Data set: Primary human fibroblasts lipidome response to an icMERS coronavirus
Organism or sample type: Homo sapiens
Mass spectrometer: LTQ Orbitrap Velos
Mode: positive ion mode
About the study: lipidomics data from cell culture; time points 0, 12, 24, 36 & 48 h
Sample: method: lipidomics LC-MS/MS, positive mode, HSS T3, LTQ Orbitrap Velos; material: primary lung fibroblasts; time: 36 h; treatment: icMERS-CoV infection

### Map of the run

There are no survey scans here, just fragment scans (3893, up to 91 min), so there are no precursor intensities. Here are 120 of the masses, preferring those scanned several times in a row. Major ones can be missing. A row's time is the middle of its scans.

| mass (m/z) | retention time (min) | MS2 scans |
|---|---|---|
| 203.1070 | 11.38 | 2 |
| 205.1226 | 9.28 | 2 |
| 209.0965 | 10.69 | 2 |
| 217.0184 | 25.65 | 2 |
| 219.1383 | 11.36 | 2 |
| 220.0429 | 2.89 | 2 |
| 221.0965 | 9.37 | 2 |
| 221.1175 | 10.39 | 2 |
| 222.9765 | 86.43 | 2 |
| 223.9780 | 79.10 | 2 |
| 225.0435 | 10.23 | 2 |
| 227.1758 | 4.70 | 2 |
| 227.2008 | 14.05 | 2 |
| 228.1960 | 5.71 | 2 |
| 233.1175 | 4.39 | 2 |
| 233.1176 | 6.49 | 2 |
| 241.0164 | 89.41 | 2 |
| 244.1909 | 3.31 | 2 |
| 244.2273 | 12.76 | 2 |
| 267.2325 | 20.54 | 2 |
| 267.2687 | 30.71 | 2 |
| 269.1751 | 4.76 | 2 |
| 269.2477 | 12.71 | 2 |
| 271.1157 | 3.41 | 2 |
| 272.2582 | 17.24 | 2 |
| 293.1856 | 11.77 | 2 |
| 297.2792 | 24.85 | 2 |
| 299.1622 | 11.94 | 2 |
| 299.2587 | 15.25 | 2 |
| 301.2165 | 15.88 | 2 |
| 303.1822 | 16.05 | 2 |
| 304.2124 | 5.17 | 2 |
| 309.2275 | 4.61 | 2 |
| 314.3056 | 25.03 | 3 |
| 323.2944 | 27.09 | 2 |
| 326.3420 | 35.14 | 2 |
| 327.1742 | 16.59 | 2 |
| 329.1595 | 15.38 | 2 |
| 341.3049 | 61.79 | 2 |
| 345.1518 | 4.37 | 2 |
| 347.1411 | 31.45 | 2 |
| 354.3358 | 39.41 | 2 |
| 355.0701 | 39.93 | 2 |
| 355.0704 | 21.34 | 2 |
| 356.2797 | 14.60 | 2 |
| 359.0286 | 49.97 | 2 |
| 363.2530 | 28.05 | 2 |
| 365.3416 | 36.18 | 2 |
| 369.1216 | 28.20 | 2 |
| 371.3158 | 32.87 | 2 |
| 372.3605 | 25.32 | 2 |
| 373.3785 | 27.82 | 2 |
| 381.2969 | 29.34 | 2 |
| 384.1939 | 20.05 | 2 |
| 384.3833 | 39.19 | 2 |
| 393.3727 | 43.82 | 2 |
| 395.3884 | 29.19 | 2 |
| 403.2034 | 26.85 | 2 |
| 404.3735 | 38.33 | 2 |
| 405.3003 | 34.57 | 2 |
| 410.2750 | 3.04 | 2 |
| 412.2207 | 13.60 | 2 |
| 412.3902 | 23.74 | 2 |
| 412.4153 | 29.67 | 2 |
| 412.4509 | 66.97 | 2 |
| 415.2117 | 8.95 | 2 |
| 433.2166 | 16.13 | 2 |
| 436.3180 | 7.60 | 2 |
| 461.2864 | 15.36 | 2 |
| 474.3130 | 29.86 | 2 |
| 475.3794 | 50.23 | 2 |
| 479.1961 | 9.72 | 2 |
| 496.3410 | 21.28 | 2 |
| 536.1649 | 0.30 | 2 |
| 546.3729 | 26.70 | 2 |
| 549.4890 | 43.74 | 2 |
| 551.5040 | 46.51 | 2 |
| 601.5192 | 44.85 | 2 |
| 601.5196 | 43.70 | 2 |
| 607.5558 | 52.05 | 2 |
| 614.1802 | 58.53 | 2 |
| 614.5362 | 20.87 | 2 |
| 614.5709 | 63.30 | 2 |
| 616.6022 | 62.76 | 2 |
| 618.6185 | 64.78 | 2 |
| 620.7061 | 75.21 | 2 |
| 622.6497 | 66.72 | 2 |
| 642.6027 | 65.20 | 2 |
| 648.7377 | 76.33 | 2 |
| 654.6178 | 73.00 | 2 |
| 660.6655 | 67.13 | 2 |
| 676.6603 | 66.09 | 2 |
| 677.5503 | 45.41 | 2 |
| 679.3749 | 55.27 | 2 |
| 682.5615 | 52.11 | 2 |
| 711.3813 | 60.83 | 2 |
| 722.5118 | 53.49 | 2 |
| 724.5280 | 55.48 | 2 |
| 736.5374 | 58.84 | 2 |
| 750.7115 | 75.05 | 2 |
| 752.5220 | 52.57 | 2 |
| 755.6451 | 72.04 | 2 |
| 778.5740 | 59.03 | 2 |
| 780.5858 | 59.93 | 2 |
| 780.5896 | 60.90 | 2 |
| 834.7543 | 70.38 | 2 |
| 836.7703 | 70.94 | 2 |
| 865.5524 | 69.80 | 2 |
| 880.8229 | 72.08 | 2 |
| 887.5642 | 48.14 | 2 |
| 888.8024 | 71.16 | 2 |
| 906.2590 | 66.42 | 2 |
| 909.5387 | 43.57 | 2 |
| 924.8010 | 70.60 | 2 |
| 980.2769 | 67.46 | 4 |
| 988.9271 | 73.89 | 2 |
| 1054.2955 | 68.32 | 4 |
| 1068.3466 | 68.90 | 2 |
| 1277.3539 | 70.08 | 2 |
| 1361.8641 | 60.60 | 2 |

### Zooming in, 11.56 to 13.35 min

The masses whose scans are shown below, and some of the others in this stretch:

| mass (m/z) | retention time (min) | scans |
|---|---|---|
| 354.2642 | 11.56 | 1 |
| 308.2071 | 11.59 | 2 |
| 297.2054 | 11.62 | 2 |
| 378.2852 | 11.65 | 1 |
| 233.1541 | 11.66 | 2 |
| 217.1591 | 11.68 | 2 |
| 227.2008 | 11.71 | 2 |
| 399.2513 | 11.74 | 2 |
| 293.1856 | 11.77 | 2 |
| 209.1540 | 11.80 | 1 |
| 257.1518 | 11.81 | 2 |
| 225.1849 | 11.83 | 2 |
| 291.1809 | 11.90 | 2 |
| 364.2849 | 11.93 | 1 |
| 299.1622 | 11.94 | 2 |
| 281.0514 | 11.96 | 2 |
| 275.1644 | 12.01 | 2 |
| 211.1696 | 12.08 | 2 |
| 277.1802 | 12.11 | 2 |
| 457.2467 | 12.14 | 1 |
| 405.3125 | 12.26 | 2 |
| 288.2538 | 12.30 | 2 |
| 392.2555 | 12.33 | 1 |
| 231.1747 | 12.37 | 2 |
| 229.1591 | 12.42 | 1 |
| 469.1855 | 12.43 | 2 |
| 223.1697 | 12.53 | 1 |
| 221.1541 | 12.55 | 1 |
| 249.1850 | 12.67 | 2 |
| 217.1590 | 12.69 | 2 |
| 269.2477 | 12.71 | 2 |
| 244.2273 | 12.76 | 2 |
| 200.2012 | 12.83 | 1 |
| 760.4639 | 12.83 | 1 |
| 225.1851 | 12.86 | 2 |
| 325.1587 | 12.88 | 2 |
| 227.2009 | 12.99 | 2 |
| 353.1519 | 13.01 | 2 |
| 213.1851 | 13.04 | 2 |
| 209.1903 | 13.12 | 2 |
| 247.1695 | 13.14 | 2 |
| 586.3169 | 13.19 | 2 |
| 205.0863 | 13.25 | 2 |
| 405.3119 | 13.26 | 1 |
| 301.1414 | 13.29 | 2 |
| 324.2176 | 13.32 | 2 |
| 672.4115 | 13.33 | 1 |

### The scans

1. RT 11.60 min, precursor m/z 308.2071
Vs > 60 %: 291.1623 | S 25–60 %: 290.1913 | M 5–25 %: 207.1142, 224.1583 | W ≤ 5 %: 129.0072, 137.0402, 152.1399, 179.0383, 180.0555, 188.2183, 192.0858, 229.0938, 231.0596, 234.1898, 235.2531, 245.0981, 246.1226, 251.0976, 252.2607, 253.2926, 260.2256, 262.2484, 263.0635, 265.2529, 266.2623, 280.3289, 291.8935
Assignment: Best ion formula, uncertain: C14H30NO6+. Another ion of the same compound would help confirm this. Much of the strong signal is not assigned to this ion.

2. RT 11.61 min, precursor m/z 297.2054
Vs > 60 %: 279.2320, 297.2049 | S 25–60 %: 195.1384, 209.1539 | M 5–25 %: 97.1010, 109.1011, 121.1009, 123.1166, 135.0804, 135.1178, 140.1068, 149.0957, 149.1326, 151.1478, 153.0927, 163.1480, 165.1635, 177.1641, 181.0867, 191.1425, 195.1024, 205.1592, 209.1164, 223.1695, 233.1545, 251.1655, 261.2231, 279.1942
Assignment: Best ion formula, uncertain: C17H29O4+. This spectrum alone may not be enough to confirm it. Estimated probability 0.60.
Assigned peaks: m/z 97.1010 C7H13+; m/z 109.1011 C8H13+; m/z 121.1009 C9H13+; m/z 123.1166 C9H15+; m/z 135.0804 C9H11O+; m/z 135.1178 C10H15+; m/z 149.0957 C10H13O+; m/z 149.1326 C11H17+; m/z 151.1478 C11H19+; m/z 163.1480 C12H19+; m/z 165.1635 C12H21+; m/z 177.1641 C13H21+; m/z 181.0867 C10H13O3+; m/z 191.1425 C13H19O+; m/z 195.1024 C11H15O3+; m/z 195.1384 C12H19O2+; m/z 205.1592 C14H21O+ loss of C3H8O3; m/z 209.1164 C12H17O3+ loss of C5H12O; m/z 209.1539 C13H21O2+ loss of C4H8O2; m/z 223.1695 C14H23O2+ loss of C3H6O2; m/z 233.1545 C15H21O2+; m/z 251.1655 C15H23O3+ loss of C2H6O; m/z 279.1942 C17H27O3+ loss of H2O; m/z 297.2049 C17H29O4+ precursor

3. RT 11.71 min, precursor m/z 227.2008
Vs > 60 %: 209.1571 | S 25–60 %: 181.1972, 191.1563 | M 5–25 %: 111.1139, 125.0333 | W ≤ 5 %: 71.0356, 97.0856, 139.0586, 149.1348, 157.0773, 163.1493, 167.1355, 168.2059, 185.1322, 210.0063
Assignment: The ion is C14H27O2+. A better scan would help confirm this. Much of the strong signal is not assigned to this ion.

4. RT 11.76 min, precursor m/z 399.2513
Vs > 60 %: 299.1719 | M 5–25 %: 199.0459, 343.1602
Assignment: The ion is C18H40O7P+. A better scan would help confirm this. Much of the strong signal is not assigned to this ion.

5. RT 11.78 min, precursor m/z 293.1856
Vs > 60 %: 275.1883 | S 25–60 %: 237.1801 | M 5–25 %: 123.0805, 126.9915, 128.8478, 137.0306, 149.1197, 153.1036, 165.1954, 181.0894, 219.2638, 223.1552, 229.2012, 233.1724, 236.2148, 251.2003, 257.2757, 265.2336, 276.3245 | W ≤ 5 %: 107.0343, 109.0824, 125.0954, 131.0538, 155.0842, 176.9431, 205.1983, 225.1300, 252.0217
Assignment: Best ion formula, uncertain: C16H25N2O3+. A better scan would help confirm this. Much of the strong signal is not assigned to this ion.

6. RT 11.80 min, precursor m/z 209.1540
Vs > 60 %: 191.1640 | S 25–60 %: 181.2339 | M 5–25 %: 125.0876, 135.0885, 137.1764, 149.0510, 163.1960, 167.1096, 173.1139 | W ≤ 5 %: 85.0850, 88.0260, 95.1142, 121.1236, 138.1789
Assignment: Best ion formula, uncertain: C13H21O2+. May be an in-source fragment. Much of the strong signal is not assigned to this ion.

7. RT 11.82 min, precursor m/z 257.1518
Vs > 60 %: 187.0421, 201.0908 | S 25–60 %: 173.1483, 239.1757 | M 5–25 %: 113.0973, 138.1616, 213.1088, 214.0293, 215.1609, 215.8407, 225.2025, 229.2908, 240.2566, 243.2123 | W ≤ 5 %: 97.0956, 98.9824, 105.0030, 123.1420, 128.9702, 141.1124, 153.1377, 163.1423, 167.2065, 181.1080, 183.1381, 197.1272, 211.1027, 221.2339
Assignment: The ion is C15H22NaO2+. Another ion of the same compound would help confirm this. Much of the strong signal is not assigned to this ion.

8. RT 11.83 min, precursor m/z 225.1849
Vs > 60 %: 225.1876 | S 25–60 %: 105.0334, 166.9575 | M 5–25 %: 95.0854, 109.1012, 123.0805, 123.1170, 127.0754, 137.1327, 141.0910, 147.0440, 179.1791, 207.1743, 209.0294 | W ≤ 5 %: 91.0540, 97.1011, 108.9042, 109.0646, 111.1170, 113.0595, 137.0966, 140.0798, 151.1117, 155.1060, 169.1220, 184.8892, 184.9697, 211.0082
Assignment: Mass differences fit H2O to 207.1743, CH2O2 to 179.1791. Fragments with one fitting formula: 137.1327 C10H17+, 137.0966 C9H13O+, 127.0754 C7H11O2+, 123.1170 C9H15+, 111.1170 C8H15+, 109.1012 C8H13+, 97.1011 C7H13+, 95.0854 C7H11+. No confident formula. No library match.

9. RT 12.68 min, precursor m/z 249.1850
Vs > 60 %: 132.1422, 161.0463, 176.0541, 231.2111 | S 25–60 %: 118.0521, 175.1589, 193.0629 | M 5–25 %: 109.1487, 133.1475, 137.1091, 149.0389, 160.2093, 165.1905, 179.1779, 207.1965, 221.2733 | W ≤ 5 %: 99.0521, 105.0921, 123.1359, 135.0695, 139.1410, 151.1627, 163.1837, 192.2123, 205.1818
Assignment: The ion is C16H25O2+. A better scan would help confirm this. Much of the strong signal is not assigned to this ion.

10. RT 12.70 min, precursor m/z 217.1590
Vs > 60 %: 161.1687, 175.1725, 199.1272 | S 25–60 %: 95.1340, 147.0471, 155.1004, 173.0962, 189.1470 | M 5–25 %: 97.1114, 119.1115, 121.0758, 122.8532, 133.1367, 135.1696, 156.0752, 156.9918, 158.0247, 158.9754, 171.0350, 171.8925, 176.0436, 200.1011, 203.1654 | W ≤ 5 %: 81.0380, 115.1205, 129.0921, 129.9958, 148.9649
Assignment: The ion is C15H21O+. A better scan would help confirm this. Much of the strong signal is not assigned to this ion.

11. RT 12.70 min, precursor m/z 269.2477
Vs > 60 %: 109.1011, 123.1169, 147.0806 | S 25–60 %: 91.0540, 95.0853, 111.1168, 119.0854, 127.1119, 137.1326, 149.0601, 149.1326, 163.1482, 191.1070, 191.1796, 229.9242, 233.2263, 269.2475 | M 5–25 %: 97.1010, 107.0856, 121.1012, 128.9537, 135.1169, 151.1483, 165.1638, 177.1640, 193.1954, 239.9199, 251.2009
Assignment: C17H33O2+; most likely C17H32O2 as [M+H]+. No structure assigned. Estimated probability 0.85.
Assigned peaks: m/z 91.0540 C7H7+; m/z 95.0853 C7H11+; m/z 97.1010 C7H13+; m/z 107.0856 C8H11+; m/z 109.1011 C8H13+; m/z 111.1168 C8H15+; m/z 119.0854 C9H11+; m/z 121.1012 C9H13+; m/z 123.1169 C9H15+; m/z 127.1119 C8H15O+; m/z 135.1169 C10H15+; m/z 137.1326 C10H17+; m/z 151.1483 C11H19+; m/z 165.1638 C12H21+; m/z 191.1796 C14H23+; m/z 193.1954 C14H25+ loss of C3H8O2; m/z 233.2263 C17H29+ loss of 2 H2O; m/z 269.2475 C17H33O2+ precursor

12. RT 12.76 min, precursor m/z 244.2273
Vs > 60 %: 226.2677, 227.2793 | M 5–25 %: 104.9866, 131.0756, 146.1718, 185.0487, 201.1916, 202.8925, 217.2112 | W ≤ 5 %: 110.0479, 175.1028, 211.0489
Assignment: Best ion formula, uncertain: C14H30NO2+. Much of the strong signal is not assigned to this ion.

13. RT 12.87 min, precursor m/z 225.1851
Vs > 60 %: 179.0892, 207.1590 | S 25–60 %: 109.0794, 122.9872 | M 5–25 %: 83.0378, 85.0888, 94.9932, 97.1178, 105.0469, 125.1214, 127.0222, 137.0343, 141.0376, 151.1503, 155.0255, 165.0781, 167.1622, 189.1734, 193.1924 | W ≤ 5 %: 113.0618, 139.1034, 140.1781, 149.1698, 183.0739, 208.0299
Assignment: The ion is C14H25O2+. A better scan would help confirm this. Much of the strong signal is not assigned to this ion.

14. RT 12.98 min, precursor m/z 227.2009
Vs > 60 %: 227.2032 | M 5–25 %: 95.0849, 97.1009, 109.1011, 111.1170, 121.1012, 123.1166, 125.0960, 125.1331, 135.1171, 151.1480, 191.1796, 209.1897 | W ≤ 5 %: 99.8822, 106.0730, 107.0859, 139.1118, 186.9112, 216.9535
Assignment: Mass differences fit H2O to 209.1897, 2 H2O to 191.1796. Tentative formulas, best first: C14H27O2+ 0.95. Assuming C14H27O2+: fragment formulas: 209.1897 C14H25O+, 191.1796 C14H23+, 151.1480 C11H19+, 139.1118 C9H15O+, 125.1331 C9H17+, 125.0960 C8H13O+, 123.1166 C9H15+, 121.1012 C9H13+, 111.1170 C8H15+, 109.1011 C8H13+, 107.0859 C8H11+, 97.1009 C7H13+, 95.0849 C7H11+. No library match.

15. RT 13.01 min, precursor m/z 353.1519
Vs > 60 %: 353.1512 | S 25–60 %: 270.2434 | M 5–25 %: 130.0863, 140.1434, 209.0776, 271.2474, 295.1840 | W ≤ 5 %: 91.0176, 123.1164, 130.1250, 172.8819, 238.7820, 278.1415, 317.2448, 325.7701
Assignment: Fragments with one fitting formula: 140.1434 C9H18N+, 130.0863 C6H12NO2+, 123.1164 C9H15+. No confident formula. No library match.

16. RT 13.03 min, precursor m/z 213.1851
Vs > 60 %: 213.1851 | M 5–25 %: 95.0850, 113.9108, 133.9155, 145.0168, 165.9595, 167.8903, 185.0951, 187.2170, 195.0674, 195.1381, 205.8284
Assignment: Best ion formula, uncertain: C13H25O2+.

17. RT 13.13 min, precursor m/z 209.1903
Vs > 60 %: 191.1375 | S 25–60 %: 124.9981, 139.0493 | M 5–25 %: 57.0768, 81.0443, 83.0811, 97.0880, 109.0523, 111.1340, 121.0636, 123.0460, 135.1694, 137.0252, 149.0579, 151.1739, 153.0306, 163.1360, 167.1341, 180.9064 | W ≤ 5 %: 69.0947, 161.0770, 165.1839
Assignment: The ion is C14H25O+. A better scan would help confirm this. Much of the strong signal is not assigned to this ion.

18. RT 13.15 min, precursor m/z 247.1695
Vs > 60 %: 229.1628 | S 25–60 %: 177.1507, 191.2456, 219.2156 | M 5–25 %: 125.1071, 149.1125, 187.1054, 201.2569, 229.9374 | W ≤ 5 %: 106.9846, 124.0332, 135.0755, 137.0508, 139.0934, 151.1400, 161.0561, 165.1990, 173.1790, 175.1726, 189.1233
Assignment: The ion is C16H23O2+. A better scan would help confirm this. Much of the strong signal is not assigned to this ion.

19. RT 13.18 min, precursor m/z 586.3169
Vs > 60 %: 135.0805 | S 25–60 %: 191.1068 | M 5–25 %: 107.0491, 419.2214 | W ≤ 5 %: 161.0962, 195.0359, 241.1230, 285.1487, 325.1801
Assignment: Tentatively CC(C)(c1ccc(O)cc1)c1ccc(OCC(O)COc2ccc(C(C)(C)c3ccc(OCC4CO4)cc3)cc2)cc1 (C36H40O6, [M+NH4]+). Estimated probability 0.57. Likely class: Benzene and substituted derivatives.
Assigned peaks: m/z 107.0491 C7H7O+; m/z 135.0805 C9H11O+; m/z 191.1068 C12H15O2+; m/z 419.2214 C27H31O4+
Possible structures for C36H40O6 [M+NH4]+ (probability): 0.57 CC(C)(c1ccc(O)cc1)c1ccc(OCC(O)COc2ccc(C(C)(C)c3ccc(OCC4CO4)cc3)cc2)cc1; 0.12 CC1(C)c2ccc(cc2)OCC(O)COc2ccc(cc2)C(C)(C)c2ccc(cc2)OCC(O)COc2ccc1cc2; 0.31 none of these

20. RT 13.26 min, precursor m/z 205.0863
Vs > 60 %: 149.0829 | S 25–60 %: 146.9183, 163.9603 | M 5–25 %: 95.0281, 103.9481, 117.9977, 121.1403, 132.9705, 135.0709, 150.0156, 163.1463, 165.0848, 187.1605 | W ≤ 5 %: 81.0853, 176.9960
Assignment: Best ion formula, uncertain: C12H13O3+. A better scan would help confirm this. Much of the strong signal is not assigned to this ion.

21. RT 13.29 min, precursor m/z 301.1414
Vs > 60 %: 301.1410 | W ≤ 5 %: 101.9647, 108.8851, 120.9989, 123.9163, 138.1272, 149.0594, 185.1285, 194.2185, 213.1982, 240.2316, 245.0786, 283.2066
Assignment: Best ion formula, uncertain: C16H22NaO4+.

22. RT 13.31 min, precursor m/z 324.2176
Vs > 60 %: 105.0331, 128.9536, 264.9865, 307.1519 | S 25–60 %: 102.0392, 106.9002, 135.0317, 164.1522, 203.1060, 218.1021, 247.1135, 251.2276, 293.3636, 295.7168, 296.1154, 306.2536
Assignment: Best ion formula, uncertain: C18H30NO4+. A better scan would help confirm this.

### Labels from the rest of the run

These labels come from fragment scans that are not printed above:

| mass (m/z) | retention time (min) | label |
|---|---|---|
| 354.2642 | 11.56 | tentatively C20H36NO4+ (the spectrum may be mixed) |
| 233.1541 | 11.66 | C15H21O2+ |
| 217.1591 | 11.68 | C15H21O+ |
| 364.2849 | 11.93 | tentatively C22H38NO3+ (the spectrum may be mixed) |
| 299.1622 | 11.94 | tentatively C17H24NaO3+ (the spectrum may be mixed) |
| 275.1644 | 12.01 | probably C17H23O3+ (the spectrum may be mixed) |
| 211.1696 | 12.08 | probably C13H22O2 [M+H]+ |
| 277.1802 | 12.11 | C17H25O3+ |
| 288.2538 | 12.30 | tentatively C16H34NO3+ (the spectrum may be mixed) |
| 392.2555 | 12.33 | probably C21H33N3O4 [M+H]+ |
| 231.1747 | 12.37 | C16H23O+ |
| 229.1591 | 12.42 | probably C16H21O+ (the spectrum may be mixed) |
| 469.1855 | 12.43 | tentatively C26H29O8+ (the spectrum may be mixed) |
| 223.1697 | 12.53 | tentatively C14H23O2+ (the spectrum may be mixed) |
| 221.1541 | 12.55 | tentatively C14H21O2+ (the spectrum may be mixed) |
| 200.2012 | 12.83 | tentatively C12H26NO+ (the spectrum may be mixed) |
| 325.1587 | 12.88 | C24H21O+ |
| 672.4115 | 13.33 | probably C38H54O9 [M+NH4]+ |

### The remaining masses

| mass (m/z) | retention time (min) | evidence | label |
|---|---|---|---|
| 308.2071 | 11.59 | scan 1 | tentatively C14H30NO6+ (the spectrum may be mixed) |
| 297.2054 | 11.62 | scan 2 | tentatively C17H29O4+ |
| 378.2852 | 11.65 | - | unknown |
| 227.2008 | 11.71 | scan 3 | probably C14H27O2+ (the spectrum may be mixed) |
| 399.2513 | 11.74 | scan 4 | probably C18H40O7P+ (the spectrum may be mixed) |
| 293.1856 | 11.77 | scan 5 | tentatively C16H25N2O3+ (the spectrum may be mixed) |
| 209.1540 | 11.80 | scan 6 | tentatively C13H21O2+ (the spectrum may be mixed) |
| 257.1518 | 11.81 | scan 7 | probably C15H22NaO2+ (the spectrum may be mixed) |
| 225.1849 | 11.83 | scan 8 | unknown |
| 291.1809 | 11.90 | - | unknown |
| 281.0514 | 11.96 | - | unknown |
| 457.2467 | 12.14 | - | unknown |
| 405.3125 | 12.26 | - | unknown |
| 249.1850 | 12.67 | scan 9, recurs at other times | probably C16H25O2+ (the spectrum may be mixed) (perhaps background, or a peak's tail) |
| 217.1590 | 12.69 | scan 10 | probably C15H21O+ (the spectrum may be mixed) |
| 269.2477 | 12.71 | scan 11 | probably C17H32O2 [M+H]+ |
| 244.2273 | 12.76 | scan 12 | tentatively C14H30NO2+ (the spectrum may be mixed) |
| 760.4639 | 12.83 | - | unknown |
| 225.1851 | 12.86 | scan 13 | probably C14H25O2+ (the spectrum may be mixed) |
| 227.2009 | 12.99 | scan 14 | unknown |
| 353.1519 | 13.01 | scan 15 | unknown |
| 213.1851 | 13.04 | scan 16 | tentatively C13H25O2+ |
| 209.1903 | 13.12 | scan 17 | probably C14H25O+ (the spectrum may be mixed) |
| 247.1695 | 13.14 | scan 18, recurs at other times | probably C16H23O2+ (the spectrum may be mixed) (perhaps background, or a peak's tail) |
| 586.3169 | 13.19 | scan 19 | tentatively CC(C)(c1ccc(O)cc1)c1ccc(OCC(O)COc2ccc(C(C)(C)c3ccc(OCC4CO4)cc3)cc2)cc1, C36H40O6 [M+NH4]+, usually a lab contaminant |
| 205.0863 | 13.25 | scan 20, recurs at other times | tentatively C12H13O3+ (the spectrum may be mixed) (perhaps background, or a peak's tail) |
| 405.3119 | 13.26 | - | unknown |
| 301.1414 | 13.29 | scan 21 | tentatively C16H22NaO4+ |
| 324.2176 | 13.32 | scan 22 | tentatively C18H30NO4+ |